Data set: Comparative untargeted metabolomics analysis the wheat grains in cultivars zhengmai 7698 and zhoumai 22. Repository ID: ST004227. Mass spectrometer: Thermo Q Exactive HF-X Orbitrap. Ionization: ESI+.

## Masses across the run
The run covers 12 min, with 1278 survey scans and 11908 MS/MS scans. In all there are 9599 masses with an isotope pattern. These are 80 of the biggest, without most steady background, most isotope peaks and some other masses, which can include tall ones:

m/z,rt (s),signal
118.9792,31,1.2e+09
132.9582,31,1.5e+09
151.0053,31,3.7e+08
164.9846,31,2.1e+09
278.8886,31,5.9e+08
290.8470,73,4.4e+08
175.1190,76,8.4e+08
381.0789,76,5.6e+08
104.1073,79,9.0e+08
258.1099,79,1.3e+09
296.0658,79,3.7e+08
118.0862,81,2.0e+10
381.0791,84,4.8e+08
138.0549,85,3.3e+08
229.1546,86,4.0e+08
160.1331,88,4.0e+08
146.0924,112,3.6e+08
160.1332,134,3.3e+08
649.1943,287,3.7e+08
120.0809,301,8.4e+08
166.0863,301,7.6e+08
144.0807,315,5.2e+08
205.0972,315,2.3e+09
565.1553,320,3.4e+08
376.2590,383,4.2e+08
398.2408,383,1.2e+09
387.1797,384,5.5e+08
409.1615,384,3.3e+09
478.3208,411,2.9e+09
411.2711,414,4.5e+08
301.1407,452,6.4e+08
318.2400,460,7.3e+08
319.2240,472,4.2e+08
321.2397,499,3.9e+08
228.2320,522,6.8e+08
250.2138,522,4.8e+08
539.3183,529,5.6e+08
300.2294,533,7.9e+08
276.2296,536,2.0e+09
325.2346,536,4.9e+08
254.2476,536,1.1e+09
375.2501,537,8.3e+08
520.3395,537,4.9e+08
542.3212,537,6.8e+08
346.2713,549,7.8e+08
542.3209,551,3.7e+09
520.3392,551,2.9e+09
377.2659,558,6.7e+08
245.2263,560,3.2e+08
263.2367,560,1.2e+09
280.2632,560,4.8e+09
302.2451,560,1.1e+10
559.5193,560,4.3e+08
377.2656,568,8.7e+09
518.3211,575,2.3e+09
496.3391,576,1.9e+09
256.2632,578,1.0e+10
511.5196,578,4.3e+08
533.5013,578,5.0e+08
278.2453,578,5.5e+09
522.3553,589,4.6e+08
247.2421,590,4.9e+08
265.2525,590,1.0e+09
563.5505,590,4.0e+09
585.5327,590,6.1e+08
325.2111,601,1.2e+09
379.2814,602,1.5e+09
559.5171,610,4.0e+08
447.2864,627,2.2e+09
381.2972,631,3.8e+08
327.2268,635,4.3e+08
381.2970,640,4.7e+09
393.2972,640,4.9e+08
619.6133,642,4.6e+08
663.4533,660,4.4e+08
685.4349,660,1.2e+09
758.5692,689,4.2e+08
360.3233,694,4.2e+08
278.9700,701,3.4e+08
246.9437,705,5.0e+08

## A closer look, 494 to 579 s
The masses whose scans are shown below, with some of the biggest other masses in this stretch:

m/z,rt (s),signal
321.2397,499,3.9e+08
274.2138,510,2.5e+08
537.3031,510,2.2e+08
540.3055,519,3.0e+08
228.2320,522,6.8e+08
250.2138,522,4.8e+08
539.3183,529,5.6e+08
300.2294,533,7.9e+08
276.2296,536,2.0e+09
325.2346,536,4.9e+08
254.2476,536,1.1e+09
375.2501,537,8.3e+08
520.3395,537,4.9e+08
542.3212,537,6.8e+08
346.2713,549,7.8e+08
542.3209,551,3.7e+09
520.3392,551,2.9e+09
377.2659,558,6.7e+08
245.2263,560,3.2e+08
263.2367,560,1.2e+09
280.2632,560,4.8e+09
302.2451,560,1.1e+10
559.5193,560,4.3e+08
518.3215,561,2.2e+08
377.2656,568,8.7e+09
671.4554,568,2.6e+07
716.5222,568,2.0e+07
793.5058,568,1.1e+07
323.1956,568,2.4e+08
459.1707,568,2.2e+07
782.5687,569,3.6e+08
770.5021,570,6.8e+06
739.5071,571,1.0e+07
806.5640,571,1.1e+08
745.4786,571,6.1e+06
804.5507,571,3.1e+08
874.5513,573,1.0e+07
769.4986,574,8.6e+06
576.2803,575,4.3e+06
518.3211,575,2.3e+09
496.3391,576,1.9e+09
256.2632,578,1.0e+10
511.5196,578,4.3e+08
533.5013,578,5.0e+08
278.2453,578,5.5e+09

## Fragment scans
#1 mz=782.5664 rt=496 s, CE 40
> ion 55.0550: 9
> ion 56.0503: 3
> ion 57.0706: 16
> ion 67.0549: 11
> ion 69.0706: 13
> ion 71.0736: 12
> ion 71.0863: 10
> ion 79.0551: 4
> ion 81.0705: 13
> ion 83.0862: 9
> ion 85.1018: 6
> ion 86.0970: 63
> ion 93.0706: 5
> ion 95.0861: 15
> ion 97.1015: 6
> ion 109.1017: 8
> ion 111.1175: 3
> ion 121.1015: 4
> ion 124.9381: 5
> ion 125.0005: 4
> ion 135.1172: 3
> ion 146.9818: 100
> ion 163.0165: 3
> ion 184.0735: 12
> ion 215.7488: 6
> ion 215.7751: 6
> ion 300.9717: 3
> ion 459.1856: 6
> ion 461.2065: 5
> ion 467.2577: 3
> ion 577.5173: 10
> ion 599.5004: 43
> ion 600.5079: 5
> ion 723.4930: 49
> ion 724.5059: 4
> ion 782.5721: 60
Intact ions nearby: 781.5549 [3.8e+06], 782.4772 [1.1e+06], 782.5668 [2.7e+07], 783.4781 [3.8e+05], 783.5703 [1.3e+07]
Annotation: Best ion formula, uncertain: C42H82NNaO8P+. Likely class: Glycerophospholipids.
Fragment ions:
- 782.5721 = C42H82NNaO8P+ precursor
- 577.5173 = C35H70NaO4+
- 146.9818 = C2H5NaO4P+
- 109.1017 = C8H13+
- 97.1015 = C7H13+
- 95.0861 = C7H11+
- 93.0706 = C7H9+
- 86.0970 = C5H12N+
- 85.1018 = C6H13+
- 83.0862 = C6H11+
- 81.0705 = C6H9+
- 71.0863 = C5H11+
- 69.0706 = C5H9+
- 67.0549 = C5H7+
- 57.0706 = C4H9+
- 55.0550 = C4H7+

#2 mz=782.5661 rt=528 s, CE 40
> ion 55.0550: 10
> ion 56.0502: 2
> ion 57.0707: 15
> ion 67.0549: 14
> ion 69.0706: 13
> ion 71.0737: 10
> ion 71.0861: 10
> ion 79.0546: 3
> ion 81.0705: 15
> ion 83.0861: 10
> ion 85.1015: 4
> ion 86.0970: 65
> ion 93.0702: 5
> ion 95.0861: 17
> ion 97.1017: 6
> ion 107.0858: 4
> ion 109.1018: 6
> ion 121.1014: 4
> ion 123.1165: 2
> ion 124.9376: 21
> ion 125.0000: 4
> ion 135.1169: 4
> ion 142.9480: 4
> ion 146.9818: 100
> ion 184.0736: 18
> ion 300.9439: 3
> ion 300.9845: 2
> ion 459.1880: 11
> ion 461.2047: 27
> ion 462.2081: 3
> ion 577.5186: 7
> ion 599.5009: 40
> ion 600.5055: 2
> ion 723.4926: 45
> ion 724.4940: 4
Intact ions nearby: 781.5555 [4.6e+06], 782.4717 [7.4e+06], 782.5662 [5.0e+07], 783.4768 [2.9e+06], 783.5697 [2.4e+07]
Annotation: Best ion formula, uncertain: C42H82NNaO8P+. Likely class: Glycerophospholipids.
Fragment ions:
- 599.5009 = C37H68NaO4+
- 577.5186 = C35H70NaO4+
- 146.9818 = C2H5NaO4P+
- 109.1018 = C8H13+
- 97.1017 = C7H13+
- 95.0861 = C7H11+
- 93.0702 = C7H9+
- 86.0970 = C5H12N+
- 85.1015 = C6H13+
- 83.0861 = C6H11+
- 81.0705 = C6H9+
- 71.0861 = C5H11+
- 69.0706 = C5H9+
- 67.0549 = C5H7+
- 57.0707 = C4H9+
- 55.0550 = C4H7+

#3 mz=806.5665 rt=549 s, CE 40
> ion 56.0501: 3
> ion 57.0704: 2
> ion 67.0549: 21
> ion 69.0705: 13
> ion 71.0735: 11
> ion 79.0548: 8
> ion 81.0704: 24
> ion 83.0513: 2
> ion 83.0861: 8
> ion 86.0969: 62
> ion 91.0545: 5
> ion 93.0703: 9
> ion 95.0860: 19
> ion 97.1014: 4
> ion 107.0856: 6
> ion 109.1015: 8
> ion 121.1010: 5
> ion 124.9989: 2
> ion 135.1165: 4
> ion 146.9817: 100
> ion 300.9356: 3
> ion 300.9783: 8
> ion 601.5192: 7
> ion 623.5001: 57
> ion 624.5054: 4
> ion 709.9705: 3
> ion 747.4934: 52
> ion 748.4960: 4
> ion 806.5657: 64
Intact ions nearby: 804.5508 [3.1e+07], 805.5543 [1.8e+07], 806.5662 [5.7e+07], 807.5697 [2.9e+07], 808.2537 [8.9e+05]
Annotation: Best ion formula, uncertain: C44H82NNaO8P+. Likely class: Glycerophospholipids.
Fragment ions:
- 806.5657 = C44H82NNaO8P+ precursor
- 747.4934 = C41H73NaO8P+ (loss of C3H9N)
- 146.9817 = C2H5NaO4P+
- 121.1010 = C9H13+
- 109.1015 = C8H13+
- 107.0856 = C8H11+
- 97.1014 = C7H13+
- 95.0860 = C7H11+
- 93.0703 = C7H9+
- 91.0545 = C7H7+
- 86.0969 = C5H12N+
- 83.0861 = C6H11+
- 81.0704 = C6H9+
- 79.0548 = C6H7+
- 69.0705 = C5H9+
- 67.0549 = C5H7+

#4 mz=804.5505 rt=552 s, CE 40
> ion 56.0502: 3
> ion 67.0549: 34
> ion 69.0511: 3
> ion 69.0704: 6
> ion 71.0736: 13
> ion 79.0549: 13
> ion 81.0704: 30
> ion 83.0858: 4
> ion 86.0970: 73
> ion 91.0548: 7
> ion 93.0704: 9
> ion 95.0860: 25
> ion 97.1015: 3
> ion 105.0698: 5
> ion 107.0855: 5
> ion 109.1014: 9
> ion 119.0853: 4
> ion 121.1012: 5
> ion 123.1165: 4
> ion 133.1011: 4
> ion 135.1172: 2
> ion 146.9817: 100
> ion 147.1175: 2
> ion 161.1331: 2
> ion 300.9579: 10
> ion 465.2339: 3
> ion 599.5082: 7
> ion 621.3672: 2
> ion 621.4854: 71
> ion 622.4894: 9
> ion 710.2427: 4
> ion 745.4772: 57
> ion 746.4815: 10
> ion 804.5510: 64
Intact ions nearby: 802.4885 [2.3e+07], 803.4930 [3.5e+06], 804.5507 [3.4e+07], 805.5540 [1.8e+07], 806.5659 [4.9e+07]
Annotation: A weak lead: PC 36:4, C44H80NO8P, [M+Na]+.
Fragment ions:
- 804.5510 = C44H80NNaO8P+ precursor
- 146.9817 = C2H5NaO4P+
- 133.1011 = C10H13+
- 123.1165 = C9H15+
- 121.1012 = C9H13+
- 119.0853 = C9H11+
- 109.1014 = C8H13+
- 107.0855 = C8H11+
- 105.0698 = C8H9+
- 95.0860 = C7H11+
- 93.0704 = C7H9+
- 91.0548 = C7H7+
- 86.0970 = C5H12N+
- 81.0704 = C6H9+
- 79.0549 = C6H7+
- 69.0704 = C5H9+
- 67.0549 = C5H7+

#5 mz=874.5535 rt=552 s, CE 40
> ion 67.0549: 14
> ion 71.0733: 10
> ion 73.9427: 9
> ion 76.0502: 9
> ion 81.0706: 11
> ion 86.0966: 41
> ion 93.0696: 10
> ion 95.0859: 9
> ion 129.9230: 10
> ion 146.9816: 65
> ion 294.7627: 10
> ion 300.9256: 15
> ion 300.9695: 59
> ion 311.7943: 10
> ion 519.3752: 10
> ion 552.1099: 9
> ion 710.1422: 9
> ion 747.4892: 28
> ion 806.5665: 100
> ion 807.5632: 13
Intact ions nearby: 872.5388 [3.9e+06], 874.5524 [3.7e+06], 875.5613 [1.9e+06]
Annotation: Small ions: 95.0859 C7H11+, 86.0966 C5H12N+, 81.0706 C6H9+, 67.0549 C5H7+. Possible markers: 86.0966 (leucine or isoleucine immonium).

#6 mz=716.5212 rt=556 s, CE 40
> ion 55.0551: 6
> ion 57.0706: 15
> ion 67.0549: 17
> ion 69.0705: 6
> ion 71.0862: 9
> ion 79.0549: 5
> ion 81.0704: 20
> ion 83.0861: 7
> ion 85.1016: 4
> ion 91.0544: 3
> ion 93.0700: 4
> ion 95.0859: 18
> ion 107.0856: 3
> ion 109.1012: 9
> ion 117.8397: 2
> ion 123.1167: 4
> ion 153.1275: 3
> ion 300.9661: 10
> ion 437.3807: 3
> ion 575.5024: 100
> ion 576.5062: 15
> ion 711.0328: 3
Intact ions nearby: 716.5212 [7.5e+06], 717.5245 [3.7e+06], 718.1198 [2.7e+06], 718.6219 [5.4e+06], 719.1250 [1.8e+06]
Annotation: PE 34:2, C39H74NO8P, [M+H]+; phosphatidylethanolamine by its class-specific fragments.
Fragment ions:
- 109.1012 = C8H13+
- 95.0859 = C7H11+
- 85.1016 = C6H13+
- 83.0861 = C6H11+
- 81.0704 = C6H9+
- 79.0549 = C6H7+
- 71.0862 = C5H11+
- 69.0705 = C5H9+
- 67.0549 = C5H7+
- 57.0706 = C4H9+
- 55.0551 = C4H7+

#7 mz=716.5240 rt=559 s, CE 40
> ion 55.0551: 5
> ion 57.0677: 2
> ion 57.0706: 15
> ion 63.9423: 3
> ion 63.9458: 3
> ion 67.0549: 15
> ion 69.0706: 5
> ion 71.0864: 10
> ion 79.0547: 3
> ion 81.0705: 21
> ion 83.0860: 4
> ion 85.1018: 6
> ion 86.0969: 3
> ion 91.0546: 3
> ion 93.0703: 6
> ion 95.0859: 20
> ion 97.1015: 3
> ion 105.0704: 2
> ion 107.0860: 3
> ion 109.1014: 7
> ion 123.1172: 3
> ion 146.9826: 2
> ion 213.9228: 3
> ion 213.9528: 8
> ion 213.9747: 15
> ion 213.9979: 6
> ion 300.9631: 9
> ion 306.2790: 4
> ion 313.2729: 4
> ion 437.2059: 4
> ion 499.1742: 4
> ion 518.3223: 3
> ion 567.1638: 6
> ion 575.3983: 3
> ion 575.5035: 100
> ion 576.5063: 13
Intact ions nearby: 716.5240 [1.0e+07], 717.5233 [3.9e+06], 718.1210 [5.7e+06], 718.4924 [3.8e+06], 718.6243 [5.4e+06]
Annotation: Likely formula C39H74NO8P ([M+H]+, ion C39H75NO8P+). Likely class: Glycerophospholipids.
Fragment ions:
- 575.5035 = C37H67O4+
- 213.9747 = C3H5NO8P+
- 109.1014 = C8H13+
- 95.0859 = C7H11+
- 93.0703 = C7H9+
- 85.1018 = C6H13+
- 83.0860 = C6H11+
- 81.0705 = C6H9+
- 71.0864 = C5H11+
- 69.0706 = C5H9+
- 67.0549 = C5H7+
- 57.0706 = C4H9+
- 55.0551 = C4H7+

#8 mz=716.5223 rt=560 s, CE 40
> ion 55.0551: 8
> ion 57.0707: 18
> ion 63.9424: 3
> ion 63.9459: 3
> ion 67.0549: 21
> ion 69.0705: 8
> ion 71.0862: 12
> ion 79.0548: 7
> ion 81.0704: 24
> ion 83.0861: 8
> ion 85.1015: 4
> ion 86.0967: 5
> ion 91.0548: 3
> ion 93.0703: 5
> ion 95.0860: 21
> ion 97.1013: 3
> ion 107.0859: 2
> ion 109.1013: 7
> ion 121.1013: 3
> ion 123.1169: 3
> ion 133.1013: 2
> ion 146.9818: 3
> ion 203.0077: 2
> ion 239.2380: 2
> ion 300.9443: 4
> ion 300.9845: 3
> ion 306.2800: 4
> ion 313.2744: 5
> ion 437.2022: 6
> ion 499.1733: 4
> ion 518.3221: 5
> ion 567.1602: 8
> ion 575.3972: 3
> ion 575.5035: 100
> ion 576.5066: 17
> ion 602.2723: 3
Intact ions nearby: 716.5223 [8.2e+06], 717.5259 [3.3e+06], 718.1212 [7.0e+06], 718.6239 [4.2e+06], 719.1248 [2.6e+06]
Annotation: Composition C39H75NO8P+; not identified further. Likely class: Glycerophospholipids.
Fragment ions:
- 575.5035 = C37H67O4+
- 313.2744 = C19H37O3+
- 109.1013 = C8H13+
- 95.0860 = C7H11+
- 93.0703 = C7H9+
- 86.0967 = C5H12N+
- 85.1015 = C6H13+
- 83.0861 = C6H11+
- 81.0704 = C6H9+
- 79.0548 = C6H7+
- 71.0862 = C5H11+
- 69.0705 = C5H9+
- 67.0549 = C5H7+
- 57.0707 = C4H9+
- 55.0551 = C4H7+

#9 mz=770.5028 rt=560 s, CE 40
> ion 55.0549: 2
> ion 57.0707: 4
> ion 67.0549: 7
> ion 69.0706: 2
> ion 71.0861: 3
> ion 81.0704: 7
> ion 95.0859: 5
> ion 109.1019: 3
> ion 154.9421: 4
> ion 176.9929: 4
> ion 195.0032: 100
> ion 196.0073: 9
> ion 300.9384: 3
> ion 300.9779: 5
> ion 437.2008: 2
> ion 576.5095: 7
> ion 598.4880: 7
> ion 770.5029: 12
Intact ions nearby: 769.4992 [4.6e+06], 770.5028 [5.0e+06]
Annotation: Best ion formula, uncertain: C40H75NaO10P+.

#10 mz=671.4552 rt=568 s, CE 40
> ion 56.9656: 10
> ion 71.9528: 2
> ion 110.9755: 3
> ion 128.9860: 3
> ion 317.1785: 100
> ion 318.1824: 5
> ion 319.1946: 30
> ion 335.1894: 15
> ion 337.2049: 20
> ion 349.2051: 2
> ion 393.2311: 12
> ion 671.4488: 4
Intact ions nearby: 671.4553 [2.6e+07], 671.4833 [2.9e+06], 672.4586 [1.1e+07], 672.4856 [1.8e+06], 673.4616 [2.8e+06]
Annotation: Tentative formulas, best first: C37H67O8S+ 0.12.

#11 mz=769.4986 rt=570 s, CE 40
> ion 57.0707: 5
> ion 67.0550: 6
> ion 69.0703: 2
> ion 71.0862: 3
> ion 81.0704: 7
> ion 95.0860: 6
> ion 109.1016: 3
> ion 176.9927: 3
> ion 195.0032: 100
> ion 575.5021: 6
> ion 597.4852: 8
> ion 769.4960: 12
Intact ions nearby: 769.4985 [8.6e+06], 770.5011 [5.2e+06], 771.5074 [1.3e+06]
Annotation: Likely formula C40H75O10P ([M+Na]+, ion C40H75NaO10P+). Likely class: Glycerophospholipids.
Fragment ions:
- 769.4960 = C40H75NaO10P+ precursor
- 575.5021 = C35H68NaO4+
- 195.0032 = C3H9NaO6P+
- 95.0860 = C7H11+
- 81.0704 = C6H9+
- 67.0550 = C5H7+
- 57.0707 = C4H9+

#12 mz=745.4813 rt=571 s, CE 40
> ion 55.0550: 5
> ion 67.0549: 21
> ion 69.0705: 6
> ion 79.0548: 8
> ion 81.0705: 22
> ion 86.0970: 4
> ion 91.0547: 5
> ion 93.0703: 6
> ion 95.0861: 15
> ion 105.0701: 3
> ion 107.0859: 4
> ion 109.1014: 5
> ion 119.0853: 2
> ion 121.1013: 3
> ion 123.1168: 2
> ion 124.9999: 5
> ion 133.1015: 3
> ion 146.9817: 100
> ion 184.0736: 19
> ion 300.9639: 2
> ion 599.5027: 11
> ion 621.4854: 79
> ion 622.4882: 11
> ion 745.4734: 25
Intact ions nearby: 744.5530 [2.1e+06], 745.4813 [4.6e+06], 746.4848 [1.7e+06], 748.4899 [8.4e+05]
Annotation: Small ions: 95.0861 C7H11+, 93.0703 C7H9+, 81.0705 C6H9+, 79.0548 C6H7+, 69.0705 C5H9+, 67.0549 C5H7+.

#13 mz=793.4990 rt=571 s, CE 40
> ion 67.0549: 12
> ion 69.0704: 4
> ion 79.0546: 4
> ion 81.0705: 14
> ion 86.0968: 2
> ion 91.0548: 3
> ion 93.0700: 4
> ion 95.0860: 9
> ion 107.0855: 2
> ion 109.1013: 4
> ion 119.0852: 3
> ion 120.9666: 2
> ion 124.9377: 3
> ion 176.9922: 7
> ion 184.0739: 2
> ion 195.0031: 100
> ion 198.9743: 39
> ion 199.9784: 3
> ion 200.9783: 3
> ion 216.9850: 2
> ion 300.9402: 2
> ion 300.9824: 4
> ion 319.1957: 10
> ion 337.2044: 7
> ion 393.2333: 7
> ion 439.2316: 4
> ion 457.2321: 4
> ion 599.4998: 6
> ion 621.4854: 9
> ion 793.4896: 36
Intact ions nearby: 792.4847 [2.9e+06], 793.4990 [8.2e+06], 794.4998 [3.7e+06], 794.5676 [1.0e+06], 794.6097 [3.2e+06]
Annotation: Likely formula C42H75O10P ([M+Na]+, ion C42H75NaO10P+). Likely class: Glycerophospholipids.
Fragment ions:
- 195.0031 = C3H9NaO6P+
- 176.9922 = C3H7NaO5P+
- 95.0860 = C7H11+
- 93.0700 = C7H9+
- 81.0705 = C6H9+
- 79.0546 = C6H7+
- 69.0704 = C5H9+
- 67.0549 = C5H7+

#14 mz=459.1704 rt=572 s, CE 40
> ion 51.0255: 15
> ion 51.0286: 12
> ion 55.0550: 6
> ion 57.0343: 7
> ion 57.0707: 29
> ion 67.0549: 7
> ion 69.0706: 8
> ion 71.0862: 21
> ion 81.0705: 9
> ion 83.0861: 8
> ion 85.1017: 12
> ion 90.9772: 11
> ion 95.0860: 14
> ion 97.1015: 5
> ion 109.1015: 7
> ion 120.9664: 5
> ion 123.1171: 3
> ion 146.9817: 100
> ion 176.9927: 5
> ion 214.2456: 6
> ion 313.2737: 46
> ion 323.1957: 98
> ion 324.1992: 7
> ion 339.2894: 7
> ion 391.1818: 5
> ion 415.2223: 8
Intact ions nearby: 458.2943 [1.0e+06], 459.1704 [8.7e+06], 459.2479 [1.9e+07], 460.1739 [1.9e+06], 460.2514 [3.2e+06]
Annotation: Small ions: 109.1015 C8H13+, 95.0860 C7H11+, 85.1017 C6H13+, 83.0861 C6H11+, 81.0705 C6H9+, 71.0862 C5H11+, 69.0706 C5H9+, 67.0549 C5H7+. The spectrum may be mixed.

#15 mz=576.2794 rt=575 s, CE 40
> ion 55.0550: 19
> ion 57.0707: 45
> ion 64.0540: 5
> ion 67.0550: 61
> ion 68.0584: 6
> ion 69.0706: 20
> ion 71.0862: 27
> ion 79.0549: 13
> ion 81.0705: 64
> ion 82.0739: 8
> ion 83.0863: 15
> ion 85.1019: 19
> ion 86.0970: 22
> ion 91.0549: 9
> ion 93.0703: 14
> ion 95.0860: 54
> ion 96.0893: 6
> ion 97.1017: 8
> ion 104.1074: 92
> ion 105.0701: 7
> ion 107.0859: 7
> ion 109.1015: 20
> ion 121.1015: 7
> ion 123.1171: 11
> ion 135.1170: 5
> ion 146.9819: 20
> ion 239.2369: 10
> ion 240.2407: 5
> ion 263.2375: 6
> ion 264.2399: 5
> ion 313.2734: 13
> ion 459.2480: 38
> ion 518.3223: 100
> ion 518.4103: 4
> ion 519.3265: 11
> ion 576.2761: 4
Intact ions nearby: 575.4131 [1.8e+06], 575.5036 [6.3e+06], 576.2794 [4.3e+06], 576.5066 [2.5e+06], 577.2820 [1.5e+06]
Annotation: Small ions: 123.1171 C9H15+, 121.1015 C9H13+, 109.1015 C8H13+, 107.0859 C8H11+, 105.0701 C8H9+, 104.1074 C5H14NO+, 97.1017 C7H13+, 95.0860 C7H11+, 93.0703 C7H9+, 91.0549 C7H7+, 86.0970 C5H12N+, 85.1019 C6H13+, 83.0863 C6H11+, 81.0705 C6H9+, 79.0549 C6H7+, 71.0862 C5H11+, 69.0706 C5H9+, 67.0550 C5H7+, 55.0550 C4H7+. Possible markers: 104.1074 (choline), 86.0970 (leucine or isoleucine immonium).

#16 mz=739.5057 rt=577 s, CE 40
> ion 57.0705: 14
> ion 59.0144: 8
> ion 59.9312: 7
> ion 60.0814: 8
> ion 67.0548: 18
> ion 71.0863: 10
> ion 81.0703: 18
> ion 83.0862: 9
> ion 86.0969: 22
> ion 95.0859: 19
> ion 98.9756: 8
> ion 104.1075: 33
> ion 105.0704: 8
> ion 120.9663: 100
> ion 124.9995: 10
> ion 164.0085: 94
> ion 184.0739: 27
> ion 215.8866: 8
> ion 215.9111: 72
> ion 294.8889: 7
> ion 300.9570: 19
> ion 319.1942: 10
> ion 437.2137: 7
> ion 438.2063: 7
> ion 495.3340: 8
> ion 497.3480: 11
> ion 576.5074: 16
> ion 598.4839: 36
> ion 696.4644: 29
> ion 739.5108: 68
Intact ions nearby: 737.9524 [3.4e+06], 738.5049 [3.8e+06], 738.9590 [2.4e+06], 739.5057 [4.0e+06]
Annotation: Best ion formula, uncertain: C39H74NNaO8P+. Likely class: Glycerophospholipids. The selected precursor is its M+1 isotope peak.

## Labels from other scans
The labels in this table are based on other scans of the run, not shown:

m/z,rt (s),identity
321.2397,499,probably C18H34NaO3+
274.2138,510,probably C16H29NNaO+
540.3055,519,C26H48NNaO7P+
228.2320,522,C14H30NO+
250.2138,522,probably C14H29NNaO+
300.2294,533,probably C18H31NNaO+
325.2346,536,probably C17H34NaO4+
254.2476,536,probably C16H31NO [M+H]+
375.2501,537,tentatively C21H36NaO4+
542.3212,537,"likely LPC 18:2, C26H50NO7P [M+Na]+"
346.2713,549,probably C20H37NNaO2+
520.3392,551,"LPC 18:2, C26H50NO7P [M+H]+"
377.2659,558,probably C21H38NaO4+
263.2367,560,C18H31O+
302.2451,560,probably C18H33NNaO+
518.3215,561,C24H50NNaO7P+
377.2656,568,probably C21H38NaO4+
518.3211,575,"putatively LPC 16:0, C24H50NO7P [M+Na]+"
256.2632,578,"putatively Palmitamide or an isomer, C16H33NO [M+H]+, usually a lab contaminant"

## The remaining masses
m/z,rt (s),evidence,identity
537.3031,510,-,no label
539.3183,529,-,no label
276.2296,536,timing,probably [M+Na]+ of the molecule that gives 254.2476 (C16H31NO)
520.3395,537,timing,probably [M+H]+ of the molecule that gives 542.3212 (likely LPC 18:2)
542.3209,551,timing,probably [M+Na]+ of the molecule that gives 520.3392 (LPC 18:2)
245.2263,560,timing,probably [M+H-H2O]+ of the molecule that gives 263.2367 (C18H30O)
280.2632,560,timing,probably [M+H]+ of the molecule that gives 302.2451 (C18H33NO)
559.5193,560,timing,probably [2M+H]+ of the molecule that gives 302.2451 (C18H33NO)
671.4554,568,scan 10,no label
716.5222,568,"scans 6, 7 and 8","PE 34:2, C39H74NO8P [M+H]+"
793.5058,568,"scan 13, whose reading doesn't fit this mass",no label
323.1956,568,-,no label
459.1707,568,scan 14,no label
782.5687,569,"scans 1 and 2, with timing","tentatively C42H82NNaO8P+, though it may just be [M+H]+ of the molecule that gives 804.5507 (tentatively PC 36:4)"
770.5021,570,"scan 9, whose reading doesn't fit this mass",no label
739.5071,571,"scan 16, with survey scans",probably an isotope peak of 738.5042
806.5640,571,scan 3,tentatively C44H82NNaO8P+
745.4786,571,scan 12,no label
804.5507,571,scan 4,"tentatively PC 36:4, C44H80NO8P [M+Na]+"
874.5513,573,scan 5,no label
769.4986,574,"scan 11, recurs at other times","probably C40H75O10P [M+Na]+ (perhaps background, or a peak's tail)"
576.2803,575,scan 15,no label
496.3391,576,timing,probably [M+H]+ of the molecule that gives 518.3211 (putatively LPC 16:0)
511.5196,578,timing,"probably [2M+H]+ of the molecule that gives 256.2632 (putatively Palmitamide or an isomer), usually a lab contaminant"
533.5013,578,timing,"probably [2M+Na]+ of the molecule that gives 256.2632 (putatively Palmitamide or an isomer), usually a lab contaminant"
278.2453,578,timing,"probably [M+Na]+ of the molecule that gives 256.2632 (putatively Palmitamide or an isomer), usually a lab contaminant"

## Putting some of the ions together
- At 536 s, 2 masses probably come from one molecule, C16H31NO: 254.2476 [M+H]+ and 276.2296 [M+Na]+.
- At 537 s, 2 masses probably come from one molecule, likely LPC 18:2 (C26H50NO7P): 542.3212 [M+Na]+ and 520.3395 [M+H]+.
- At 551 s, 2 masses probably come from one molecule, LPC 18:2 (C26H50NO7P): 520.3392 [M+H]+ and 542.3209 [M+Na]+.
- At 560 s, 3 masses probably come from one molecule, C18H33NO: 302.2451 [M+Na]+, 280.2632 [M+H]+ and 559.5193 [2M+H]+.
- At 560 s, 2 masses probably come from one molecule, C18H30O: 263.2367 [M+H]+ and 245.2263 [M+H-H2O]+.
- At 575 s, 2 masses probably come from one molecule, putatively LPC 16:0 (C24H50NO7P): 518.3211 [M+Na]+ and 496.3391 [M+H]+.
- At 578 s, 4 masses probably come from one molecule, putatively Palmitamide or an isomer (C16H33NO), usually a lab contaminant: 256.2632 [M+H]+, 278.2453 [M+Na]+, 511.5196 [2M+H]+ and 533.5013 [2M+Na]+.